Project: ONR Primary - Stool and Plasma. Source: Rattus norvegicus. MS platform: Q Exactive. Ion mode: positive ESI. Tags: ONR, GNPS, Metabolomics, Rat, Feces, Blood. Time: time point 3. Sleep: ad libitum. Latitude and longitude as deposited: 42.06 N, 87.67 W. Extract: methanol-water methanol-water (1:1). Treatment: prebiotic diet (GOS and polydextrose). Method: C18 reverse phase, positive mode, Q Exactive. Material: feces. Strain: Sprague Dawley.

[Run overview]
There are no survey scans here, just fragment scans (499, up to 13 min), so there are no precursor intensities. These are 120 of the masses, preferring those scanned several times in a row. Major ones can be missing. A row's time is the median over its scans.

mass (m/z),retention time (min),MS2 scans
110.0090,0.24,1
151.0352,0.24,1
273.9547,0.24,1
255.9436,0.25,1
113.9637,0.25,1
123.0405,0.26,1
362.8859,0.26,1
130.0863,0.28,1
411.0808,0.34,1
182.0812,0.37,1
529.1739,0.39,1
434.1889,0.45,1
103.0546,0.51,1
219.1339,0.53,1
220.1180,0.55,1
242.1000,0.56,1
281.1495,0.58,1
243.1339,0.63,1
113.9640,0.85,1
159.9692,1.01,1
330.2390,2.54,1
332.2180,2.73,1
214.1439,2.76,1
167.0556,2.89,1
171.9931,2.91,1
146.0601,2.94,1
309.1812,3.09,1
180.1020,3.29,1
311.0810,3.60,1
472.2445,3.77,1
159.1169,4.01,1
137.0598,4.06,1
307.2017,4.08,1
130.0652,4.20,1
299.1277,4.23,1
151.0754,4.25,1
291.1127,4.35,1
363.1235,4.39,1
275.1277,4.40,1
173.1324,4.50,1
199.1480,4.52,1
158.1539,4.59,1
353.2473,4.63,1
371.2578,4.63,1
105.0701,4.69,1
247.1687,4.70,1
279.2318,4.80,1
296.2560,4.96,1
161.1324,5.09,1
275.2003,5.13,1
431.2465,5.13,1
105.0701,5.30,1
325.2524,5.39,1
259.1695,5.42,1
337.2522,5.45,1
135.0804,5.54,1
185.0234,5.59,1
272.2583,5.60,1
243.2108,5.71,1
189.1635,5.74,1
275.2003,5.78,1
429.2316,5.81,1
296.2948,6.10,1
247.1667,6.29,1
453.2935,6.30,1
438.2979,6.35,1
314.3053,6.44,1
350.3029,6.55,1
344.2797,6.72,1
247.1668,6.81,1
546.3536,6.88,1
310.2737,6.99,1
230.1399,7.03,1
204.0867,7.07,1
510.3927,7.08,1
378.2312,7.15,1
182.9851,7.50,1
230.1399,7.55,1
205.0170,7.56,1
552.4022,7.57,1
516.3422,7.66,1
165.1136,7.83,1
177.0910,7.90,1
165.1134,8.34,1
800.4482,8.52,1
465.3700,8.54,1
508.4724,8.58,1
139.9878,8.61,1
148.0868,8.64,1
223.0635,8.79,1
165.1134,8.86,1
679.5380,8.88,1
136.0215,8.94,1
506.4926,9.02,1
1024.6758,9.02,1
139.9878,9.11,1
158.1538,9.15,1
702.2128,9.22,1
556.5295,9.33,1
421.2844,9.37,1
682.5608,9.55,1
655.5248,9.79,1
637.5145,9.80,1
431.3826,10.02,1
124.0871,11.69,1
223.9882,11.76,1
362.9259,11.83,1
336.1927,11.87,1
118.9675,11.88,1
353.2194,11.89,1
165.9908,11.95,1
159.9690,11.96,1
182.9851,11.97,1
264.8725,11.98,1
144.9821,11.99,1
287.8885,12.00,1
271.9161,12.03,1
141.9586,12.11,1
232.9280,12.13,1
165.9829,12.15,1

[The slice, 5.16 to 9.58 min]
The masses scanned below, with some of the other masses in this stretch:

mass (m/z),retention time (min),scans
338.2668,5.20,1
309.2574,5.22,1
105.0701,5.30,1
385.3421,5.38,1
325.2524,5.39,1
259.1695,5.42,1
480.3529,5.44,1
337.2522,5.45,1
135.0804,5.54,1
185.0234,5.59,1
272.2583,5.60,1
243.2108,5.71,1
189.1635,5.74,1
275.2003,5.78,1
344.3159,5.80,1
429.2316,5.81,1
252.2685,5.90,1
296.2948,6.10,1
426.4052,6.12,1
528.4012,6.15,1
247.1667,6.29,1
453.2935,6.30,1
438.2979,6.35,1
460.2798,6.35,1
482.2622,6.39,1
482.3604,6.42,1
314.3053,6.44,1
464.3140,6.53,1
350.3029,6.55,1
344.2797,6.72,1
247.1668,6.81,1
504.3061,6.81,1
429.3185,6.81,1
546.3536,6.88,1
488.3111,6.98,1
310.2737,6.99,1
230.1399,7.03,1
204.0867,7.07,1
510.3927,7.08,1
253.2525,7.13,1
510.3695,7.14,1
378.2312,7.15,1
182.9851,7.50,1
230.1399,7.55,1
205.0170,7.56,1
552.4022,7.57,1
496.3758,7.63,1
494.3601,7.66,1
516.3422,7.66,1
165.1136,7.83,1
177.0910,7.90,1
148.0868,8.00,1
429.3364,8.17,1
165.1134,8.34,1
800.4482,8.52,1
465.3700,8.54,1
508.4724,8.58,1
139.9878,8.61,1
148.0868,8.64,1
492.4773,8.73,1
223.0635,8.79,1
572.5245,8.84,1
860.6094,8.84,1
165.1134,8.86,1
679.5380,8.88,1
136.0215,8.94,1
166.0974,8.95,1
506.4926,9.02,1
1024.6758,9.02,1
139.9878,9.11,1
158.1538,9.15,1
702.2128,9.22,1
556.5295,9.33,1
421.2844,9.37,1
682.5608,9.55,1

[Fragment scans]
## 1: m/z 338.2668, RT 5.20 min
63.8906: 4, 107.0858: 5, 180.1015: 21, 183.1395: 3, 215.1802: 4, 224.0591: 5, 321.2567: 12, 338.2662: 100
Composition C18H37NNaO3+; not identified further. Another ion of the same compound would help confirm this.

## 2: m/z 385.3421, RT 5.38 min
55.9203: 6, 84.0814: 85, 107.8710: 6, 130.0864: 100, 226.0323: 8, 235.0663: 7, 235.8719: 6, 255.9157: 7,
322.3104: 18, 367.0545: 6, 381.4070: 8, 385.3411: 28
Likely formula C22H44N2O3 ([M+H]+, ion C22H45N2O3+). Confidence 0.93. Class: Carboxylic acids and derivatives.
Possible structures for C22H44N2O3 [M+H]+ (probability):
- 2-amino-6-(hexadecanoylamino)hexanoic acid, CCCCCCCCCCCCCCCC(=O)NCCCCC(N)C(=O)O (0.18)
- Lys-C16:0, CCCCCCCCCCCCCCCC(=O)NC(CCCCN)C(=O)O (0.12)
- not listed (0.70)
Assigned peaks:
- 385.3411 C22H45N2O3+ (precursor)
- 322.3104 C21H40NO+ loss of CH5NO2
- 130.0864 C6H12NO2+
- 84.0814 C5H10N+

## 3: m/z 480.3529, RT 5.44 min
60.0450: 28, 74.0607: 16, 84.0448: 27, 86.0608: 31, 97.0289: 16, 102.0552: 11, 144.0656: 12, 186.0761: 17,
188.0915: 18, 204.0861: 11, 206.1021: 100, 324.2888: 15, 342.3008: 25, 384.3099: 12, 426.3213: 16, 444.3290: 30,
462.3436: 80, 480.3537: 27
Likely formula C24H49NO8 ([M+H]+, ion C24H50NO8+). Confidence 0.95.
Assigned peaks:
- 480.3537 C24H50NO8+ (precursor)
- 462.3436 C24H48NO7+ loss of H2O
- 426.3213 C24H44NO5+ loss of 3 H2O
- 342.3008 C20H40NO3+ loss of C4H10O5
- 206.1021 C8H16NO5+
- 204.0861 C8H14NO5+
- 188.0915 C8H14NO4+
- 186.0761 C8H12NO4+
- 144.0656 C6H10NO3+
- 102.0552 C4H8NO2+
- 97.0289 C5H5O2+
- 86.0608 C4H8NO+
- 84.0448 C4H6NO+
- 74.0607 C3H8NO+
- 60.0450 C2H6NO+

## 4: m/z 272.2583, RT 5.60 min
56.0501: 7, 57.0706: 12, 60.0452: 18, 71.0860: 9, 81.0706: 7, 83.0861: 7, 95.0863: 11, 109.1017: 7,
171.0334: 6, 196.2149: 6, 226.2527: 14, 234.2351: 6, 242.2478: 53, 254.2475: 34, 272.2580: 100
Composition C16H34NO2+; not identified further. Confidence 1.00.
Assigned peaks:
- 272.2580 C16H34NO2+ (precursor)
- 254.2475 C16H32NO+ loss of H2O
- 242.2478 C15H32NO+ loss of CH2O
- 226.2527 C15H32N+ loss of CH2O2
- 109.1017 C8H13+
- 95.0863 C7H11+
- 83.0861 C6H11+ loss of C10H23NO2
- 81.0706 C6H9+
- 71.0860 C5H11+
- 60.0452 C2H6NO+
- 57.0706 C4H9+
- 56.0501 C3H6N+

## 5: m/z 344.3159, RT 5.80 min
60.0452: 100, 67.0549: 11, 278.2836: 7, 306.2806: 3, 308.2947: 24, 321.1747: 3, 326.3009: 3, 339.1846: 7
Likely formula C20H41NO3 ([M+H]+, ion C20H42NO3+). Confidence 0.95.
Assigned peaks:
- 308.2947 C20H38NO+ loss of 2 H2O
- 67.0549 C5H7+
- 60.0452 C2H6NO+

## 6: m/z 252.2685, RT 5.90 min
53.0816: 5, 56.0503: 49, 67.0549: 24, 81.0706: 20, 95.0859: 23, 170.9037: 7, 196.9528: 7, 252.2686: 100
Composition C17H34N+; not identified further. Confidence 0.99.
Assigned peaks:
- 252.2686 C17H34N+ (precursor)
- 95.0859 C7H11+ loss of C10H23N
- 81.0706 C6H9+ loss of C11H25N
- 67.0549 C5H7+ loss of C12H27N
- 56.0503 C3H6N+ loss of C14H28

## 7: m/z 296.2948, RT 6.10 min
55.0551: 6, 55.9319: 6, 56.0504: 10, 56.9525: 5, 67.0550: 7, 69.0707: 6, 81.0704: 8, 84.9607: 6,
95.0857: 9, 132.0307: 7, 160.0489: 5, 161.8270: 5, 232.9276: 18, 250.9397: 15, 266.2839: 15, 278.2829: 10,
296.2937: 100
Ion formula probably C19H38NO+.

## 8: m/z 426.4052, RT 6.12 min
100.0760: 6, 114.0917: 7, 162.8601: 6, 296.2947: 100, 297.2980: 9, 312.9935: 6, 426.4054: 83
Ranked ion formulas (unconfirmed): C25H52N3O2+ 0.25. By mass alone: 114.0917 C6H12NO+, 100.0760 C5H10NO+.

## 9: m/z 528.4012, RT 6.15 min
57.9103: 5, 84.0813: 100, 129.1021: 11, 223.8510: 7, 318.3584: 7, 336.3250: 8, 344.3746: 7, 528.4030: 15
By mass alone: 129.1021 C6H13N2O+, 84.0813 C5H10N+.

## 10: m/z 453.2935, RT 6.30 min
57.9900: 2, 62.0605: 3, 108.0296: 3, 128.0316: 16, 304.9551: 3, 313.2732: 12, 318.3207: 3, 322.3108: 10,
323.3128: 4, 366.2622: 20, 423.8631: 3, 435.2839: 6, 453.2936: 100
Likely formula C22H42N2O6 ([M+Na]+, ion C22H42N2NaO6+). Confidence 0.91.
Possible structures for C22H42N2O6 [M+Na]+ (probability):
- N-3-hydroxy-13-methyl-hexadecanoyl glycyl-serine, CC(C)CCCCCCCCCCCC(O)CC(=O)NCC(=O)NC(CO)C(=O)O (0.10)
- CCCCCCCCCCCCCCCC(=O)NC(CO)C(=O)NC(CO)C(=O)O (in silico) (0.04)
- not listed (0.86)
Assigned peaks:
- 453.2936 C22H42N2NaO6+ (precursor)
- 435.2839 C22H40N2NaO5+ loss of H2O
- 366.2622 C19H37NNaO4+ loss of C3H5NO2
- 322.3108 C21H40NO+ loss of CH2NNaO5
- 128.0316 C3H7NNaO3+
- 108.0296 C2H6NO4+
- 62.0605 C2H8NO+

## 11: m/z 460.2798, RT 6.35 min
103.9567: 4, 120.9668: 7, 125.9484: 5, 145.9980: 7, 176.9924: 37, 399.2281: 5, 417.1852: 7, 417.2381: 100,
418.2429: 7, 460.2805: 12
Tentatively the lipid LPE O-16:1 (C21H44NO6P, [M+Na]+). Confidence 0.54.
Assigned peaks:
- 460.2805 C21H44NNaO6P+ (precursor)
- 417.2381 C19H39NaO6P+ loss of C2H5N
- 399.2281 C19H37NaO5P+ loss of C2H7NO
- 176.9924 C3H7NaO5P+
- 145.9980 C2H6NNaO3P+

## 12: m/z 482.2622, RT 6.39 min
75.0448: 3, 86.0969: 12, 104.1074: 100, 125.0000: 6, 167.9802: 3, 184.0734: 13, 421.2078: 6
Elutes with scan 11, and together they fit one molecule, C21H44NO6P, as [M+Na]+ there and [M+2Na-H]+ here. Without that clue: Ranked ion formulas (unconfirmed): C25H37N3NaO5+ 0.13. By mass alone: 104.1074 C5H14NO+, 86.0969 C5H12N+.

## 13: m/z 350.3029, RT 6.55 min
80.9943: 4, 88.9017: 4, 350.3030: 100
Likely formula C20H41NO2 ([M+Na]+, ion C20H41NNaO2+). Confidence 0.92. Class: Organooxygen compounds. Another ion of the same compound would help confirm this.
Assigned peaks:
- 350.3030 C20H41NNaO2+ (precursor)
- 80.9943 C2H2NaO2+

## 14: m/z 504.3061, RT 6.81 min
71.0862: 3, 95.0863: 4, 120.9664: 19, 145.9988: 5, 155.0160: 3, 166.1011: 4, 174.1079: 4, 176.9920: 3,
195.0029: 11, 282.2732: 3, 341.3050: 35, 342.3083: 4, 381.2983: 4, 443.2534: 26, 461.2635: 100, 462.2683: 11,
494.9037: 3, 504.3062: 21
Lipid LPE 18:0 (C23H48NO7P, [M+Na]+), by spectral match. (lysophosphatidylethanolamine).
Assigned peaks:
- 504.3062 C23H48NNaO7P+ (precursor)
- 461.2635 C21H43NaO7P+ loss of C2H5N
- 443.2534 C21H41NaO6P+ loss of C2H7NO
- 381.2983 C21H42NaO4+ loss of C2H6NO3P
- 341.3050 C21H41O3+ loss of C2H7NNaO4P
- 195.0029 C3H9NaO6P+
- 176.9920 C3H7NaO5P+
- 145.9988 C2H6NNaO3P+

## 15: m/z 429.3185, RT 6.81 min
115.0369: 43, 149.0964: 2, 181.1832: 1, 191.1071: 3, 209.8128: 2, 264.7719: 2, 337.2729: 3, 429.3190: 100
Likely formula C22H46O6 ([M+Na]+, ion C22H46NaO6+). Confidence 0.95.
Assigned peaks:
- 429.3190 C22H46NaO6+ (precursor)
- 337.2729 C19H38NaO3+ loss of C3H8O3
- 149.0964 C10H13O+
- 115.0369 C3H8NaO3+

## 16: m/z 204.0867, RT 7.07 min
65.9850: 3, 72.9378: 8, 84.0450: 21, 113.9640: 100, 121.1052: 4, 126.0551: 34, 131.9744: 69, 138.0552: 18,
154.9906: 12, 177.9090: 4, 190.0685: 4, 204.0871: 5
Composition C8H14NO5+; not identified further. Some main peaks are unassigned, so the spectrum may be mixed.

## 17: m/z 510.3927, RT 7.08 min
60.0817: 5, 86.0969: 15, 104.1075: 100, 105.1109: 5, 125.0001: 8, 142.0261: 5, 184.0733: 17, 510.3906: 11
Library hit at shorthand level: LPC O-18:0 | C26H56NO6P | [M+H]+. The spectrum gives chain length, not branching or attachment site. Belongs to ether lysophosphatidylcholine.
Assigned peaks:
- 510.3906 C26H57NO6P+ (precursor)
- 184.0733 C5H15NO4P+
- 125.0001 C2H6O4P+
- 104.1075 C5H14NO+
- 86.0969 C5H12N+
- 60.0817 C3H10N+

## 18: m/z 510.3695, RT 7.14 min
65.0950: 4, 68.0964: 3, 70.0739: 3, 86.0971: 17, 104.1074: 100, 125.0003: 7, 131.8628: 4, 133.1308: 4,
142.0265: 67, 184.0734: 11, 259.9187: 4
Ranked ion formulas (unconfirmed): C29H53NO4P+ 0.80. The first would be C29H52NO4P as [M+H]+. Assuming C29H53NO4P+: fragments: 184.0734 C5H15NO4P+, 142.0265 C2H9NO4P+, 125.0003 C2H6O4P+, 104.1074 C5H14NO+, 86.0971 C5H12N+.

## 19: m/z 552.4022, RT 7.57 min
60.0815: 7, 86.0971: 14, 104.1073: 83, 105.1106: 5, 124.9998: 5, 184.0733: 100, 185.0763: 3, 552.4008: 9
[M+H]+ of LPC 20:0, C28H58NO7P (rule-based lipid annotation).
Assigned peaks:
- 552.4008 C28H59NO7P+ (precursor)
- 184.0733 C5H15NO4P+
- 124.9998 C2H6O4P+
- 104.1073 C5H14NO+
- 86.0971 C5H12N+
- 60.0815 C3H10N+

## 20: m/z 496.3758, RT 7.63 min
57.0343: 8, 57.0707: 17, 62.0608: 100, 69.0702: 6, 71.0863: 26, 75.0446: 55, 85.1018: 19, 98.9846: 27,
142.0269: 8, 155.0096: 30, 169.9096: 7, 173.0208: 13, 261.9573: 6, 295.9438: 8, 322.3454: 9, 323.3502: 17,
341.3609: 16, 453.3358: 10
Likely formula C25H54NO6P ([M+H]+, ion C25H55NO6P+). Confidence 0.98. Class: Glycerophospholipids.
Assigned peaks:
- 453.3358 C23H50O6P+ loss of C2H5N
- 173.0208 C3H10O6P+
- 155.0096 C3H8O5P+
- 142.0269 C2H9NO4P+
- 98.9846 H4O4P+
- 85.1018 C6H13+
- 75.0446 C3H7O2+
- 71.0863 C5H11+
- 69.0702 C5H9+
- 62.0608 C2H8NO+
- 57.0707 C4H9+
- 57.0343 C3H5O+

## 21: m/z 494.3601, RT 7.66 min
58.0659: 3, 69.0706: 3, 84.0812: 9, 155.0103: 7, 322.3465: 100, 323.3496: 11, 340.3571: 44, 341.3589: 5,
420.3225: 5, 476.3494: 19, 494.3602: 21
Lipid LPE O-20:1 (C25H52NO6P, [M+H]+), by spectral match. Compound class: ether lysophosphatidylethanolamine.
Assigned peaks:
- 494.3602 C25H53NO6P+ (precursor)
- 476.3494 C25H51NO5P+ loss of H2O
- 340.3571 C22H46NO+ loss of C3H7O5P
- 322.3465 C22H44N+ loss of C3H9O6P
- 155.0103 C3H8O5P+

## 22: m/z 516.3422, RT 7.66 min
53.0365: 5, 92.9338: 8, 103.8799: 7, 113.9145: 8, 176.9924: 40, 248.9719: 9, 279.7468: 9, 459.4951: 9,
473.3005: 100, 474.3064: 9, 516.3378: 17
Comes out with scan 21, and together they fit one molecule, C25H52NO6P, as [M+H]+ there and [M+Na]+ here. Tentatively the lipid LPE O-20:1 (C25H52NO6P, [M+Na]+). Confidence 0.70.
Assigned peaks:
- 516.3378 C25H52NNaO6P+ (precursor)
- 473.3005 C23H47NaO6P+ loss of C2H5N
- 176.9924 C3H7NaO5P+

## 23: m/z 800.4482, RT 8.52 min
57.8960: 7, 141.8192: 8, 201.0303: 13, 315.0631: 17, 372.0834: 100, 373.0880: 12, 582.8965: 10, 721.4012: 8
Ion formula probably C41H67N3NaO9S+. Confidence 0.50.
Possible structures for C41H67N3O9S [M+Na]+ (probability):
- CC(=O)NC(CCC(=O)NC(CSCc1c(O)c(C)c(C)c2c1CCC(C)(CCCC(C)CCCC(C)CCCC(C)C)O2)C(=O)NCC(=O)O)C(=O)O (in silico) (0.14)
- not listed (0.86)

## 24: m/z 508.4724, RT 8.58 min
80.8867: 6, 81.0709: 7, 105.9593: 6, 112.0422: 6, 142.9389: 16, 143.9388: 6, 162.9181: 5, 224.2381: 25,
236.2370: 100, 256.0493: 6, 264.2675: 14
Ion formula probably C32H62NO3+. This spectrum alone may not be enough to confirm it. Confidence 0.69.
Assigned peaks:
- 236.2370 C16H30N+
- 224.2381 C15H30N+
- 81.0709 C6H9+

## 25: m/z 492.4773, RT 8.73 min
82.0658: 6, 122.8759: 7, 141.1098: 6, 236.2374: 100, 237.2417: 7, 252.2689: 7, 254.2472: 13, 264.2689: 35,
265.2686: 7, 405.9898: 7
Fragments are those of a ceramide. Mass fits Cer 32:1;O2, C32H63NO3, as [M+H-H2O]+. Sum composition; the individual chains are not resolved.
Assigned peaks:
- 264.2689 C18H34N+
- 252.2689 C17H34N+
- 236.2374 C16H30N+
- 82.0658 C5H8N+

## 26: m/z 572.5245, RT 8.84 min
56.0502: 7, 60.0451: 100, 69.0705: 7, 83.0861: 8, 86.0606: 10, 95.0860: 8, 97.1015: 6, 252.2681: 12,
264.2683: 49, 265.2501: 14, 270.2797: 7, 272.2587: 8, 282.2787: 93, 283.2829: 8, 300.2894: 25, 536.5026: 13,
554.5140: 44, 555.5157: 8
Likely formula C34H69NO5 ([M+H]+, ion C34H70NO5+). Confidence 0.98. Class: Sphingolipids.
Assigned peaks:
- 554.5140 C34H68NO4+ loss of H2O
- 300.2894 C18H38NO2+
- 282.2787 C18H36NO+
- 272.2587 C16H34NO2+
- 270.2797 C17H36NO+
- 264.2683 C18H34N+
- 252.2681 C17H34N+
- 97.1015 C7H13+
- 95.0860 C7H11+
- 86.0606 C4H8NO+
- 83.0861 C6H11+
- 69.0705 C5H9+
- 60.0451 C2H6NO+
- 56.0502 C3H6N+

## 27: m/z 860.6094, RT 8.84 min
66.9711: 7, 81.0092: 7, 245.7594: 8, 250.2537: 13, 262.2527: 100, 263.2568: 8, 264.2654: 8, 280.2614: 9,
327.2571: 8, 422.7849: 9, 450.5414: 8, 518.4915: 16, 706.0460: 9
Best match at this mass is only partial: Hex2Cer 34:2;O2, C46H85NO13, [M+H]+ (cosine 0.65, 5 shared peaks).

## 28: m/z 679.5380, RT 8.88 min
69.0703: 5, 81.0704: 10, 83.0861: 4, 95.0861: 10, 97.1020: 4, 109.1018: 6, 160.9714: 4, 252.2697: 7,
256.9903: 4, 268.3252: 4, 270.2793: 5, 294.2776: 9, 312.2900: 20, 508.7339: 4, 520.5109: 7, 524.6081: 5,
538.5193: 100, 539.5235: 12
Likely formula C36H75N2O7P ([M+H]+, ion C36H76N2O7P+). Confidence 0.95. Class: Organic phosphoric acids and derivatives.
Assigned peaks:
- 538.5193 C34H68NO3+ loss of C2H8NO4P
- 520.5109 C34H66NO2+
- 312.2900 C19H38NO2+
- 270.2793 C17H36NO+
- 252.2697 C17H34N+
- 109.1018 C8H13+
- 97.1020 C7H13+
- 95.0861 C7H11+
- 83.0861 C6H11+
- 81.0704 C6H9+
- 69.0703 C5H9+

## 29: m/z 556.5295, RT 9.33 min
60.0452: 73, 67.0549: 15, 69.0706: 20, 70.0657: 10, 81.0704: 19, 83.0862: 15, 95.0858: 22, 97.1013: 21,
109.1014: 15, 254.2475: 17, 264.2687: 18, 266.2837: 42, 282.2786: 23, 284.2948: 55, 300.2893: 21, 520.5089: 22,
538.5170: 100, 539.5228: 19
Composition C34H70NO4+; not identified further. Confidence 1.00. Class: Sphingolipids.
Assigned peaks:
- 520.5089 C34H66NO2+ loss of 2 H2O
- 300.2893 C18H38NO2+
- 284.2948 C18H38NO+
- 282.2786 C18H36NO+
- 266.2837 C18H36N+
- 264.2687 C18H34N+
- 254.2475 C16H32NO+
- 109.1014 C8H13+
- 97.1013 C7H13+
- 95.0858 C7H11+
- 83.0862 C6H11+
- 81.0704 C6H9+
- 70.0657 C4H8N+
- 69.0706 C5H9+
- 67.0549 C5H7+
- 60.0452 C2H6NO+

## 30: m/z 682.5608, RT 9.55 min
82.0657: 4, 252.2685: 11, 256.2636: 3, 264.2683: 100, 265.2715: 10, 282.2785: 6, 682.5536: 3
Probably HexCer 34:1;O2, C40H77NO8, as [M+H-H2O]+. Confidence 0.78.
Assigned peaks:
- 264.2683 C18H34N+
- 252.2685 C17H34N+

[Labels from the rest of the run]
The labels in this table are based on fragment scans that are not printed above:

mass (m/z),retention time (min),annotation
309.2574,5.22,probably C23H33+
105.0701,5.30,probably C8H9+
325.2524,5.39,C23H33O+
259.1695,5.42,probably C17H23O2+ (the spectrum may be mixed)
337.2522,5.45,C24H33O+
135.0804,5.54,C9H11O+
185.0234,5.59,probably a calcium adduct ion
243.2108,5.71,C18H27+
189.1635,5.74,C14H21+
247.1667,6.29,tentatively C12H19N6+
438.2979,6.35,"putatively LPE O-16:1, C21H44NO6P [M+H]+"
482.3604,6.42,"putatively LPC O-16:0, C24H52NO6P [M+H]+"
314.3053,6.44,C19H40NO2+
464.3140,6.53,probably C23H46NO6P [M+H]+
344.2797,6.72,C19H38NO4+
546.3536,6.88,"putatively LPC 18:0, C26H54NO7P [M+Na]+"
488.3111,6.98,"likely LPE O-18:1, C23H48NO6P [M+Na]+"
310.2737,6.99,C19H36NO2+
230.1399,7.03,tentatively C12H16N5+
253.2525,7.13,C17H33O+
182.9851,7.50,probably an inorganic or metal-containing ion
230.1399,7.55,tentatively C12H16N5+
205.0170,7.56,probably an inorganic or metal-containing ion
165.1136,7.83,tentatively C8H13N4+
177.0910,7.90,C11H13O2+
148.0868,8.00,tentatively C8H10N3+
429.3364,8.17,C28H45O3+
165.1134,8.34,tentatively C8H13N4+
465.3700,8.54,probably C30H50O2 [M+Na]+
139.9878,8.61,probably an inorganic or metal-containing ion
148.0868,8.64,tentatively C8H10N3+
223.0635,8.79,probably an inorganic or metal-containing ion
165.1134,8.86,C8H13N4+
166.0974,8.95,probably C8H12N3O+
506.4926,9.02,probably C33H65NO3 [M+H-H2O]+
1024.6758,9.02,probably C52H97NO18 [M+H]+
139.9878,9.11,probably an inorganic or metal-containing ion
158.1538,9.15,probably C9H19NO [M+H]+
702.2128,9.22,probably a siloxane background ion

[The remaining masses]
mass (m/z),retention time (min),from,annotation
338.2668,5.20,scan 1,probably C18H37NNaO3+
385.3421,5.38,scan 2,probably C22H44N2O3 [M+H]+
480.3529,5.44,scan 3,probably C24H49NO8 [M+H]+
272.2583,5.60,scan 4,C16H34NO2+
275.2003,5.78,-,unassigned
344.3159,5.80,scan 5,probably C20H41NO3 [M+H]+
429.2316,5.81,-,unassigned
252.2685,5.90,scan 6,C17H34N+
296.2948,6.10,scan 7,tentatively C19H38NO+
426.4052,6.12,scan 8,unassigned
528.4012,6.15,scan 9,unassigned
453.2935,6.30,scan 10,probably C22H42N2O6 [M+Na]+
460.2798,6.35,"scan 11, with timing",probably [M+Na]+ of the molecule that gives 438.2979 (putatively LPE O-16:1)
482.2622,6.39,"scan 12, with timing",probably [M+2Na-H]+ of the molecule that gives 438.2979 (putatively LPE O-16:1)
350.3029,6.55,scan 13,probably C20H41NO2 [M+Na]+
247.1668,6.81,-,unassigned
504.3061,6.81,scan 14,"putatively LPE 18:0, C23H48NO7P [M+Na]+"
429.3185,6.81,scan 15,probably C22H46O6 [M+Na]+
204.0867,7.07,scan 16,probably C8H14NO5+ (the spectrum may be mixed)
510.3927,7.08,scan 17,"putatively LPC O-18:0, C26H56NO6P [M+H]+"
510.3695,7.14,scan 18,unassigned
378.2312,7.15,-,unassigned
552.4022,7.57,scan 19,"LPC 20:0, C28H58NO7P [M+H]+"
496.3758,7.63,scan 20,probably C25H54NO6P [M+H]+
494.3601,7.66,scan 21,"putatively LPE O-20:1, C25H52NO6P [M+H]+"
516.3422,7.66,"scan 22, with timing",probably [M+Na]+ of the molecule that gives 494.3601 (putatively LPE O-20:1)
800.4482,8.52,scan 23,tentatively C41H67N3NaO9S+
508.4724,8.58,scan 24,tentatively C32H62NO3+
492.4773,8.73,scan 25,"Cer 32:1;O2, C32H63NO3 [M+H-H2O]+"
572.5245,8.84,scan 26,probably C34H69NO5 [M+H]+
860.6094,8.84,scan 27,unassigned
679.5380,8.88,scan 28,probably C36H75N2O7P [M+H]+
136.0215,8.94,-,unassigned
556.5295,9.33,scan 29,C34H70NO4+
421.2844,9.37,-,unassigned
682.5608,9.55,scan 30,"likely HexCer 34:1;O2, C40H77NO8 [M+H-H2O]+"

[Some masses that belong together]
- At 6.35 min, 3 masses probably come from one molecule, putatively LPE O-16:1 (C21H44NO6P): 438.2979 [M+H]+, 460.2798 [M+Na]+ and 482.2622 [M+2Na-H]+.
- At 7.66 min, 2 masses probably come from one molecule, putatively LPE O-20:1 (C25H52NO6P): 494.3601 [M+H]+ and 516.3422 [M+Na]+.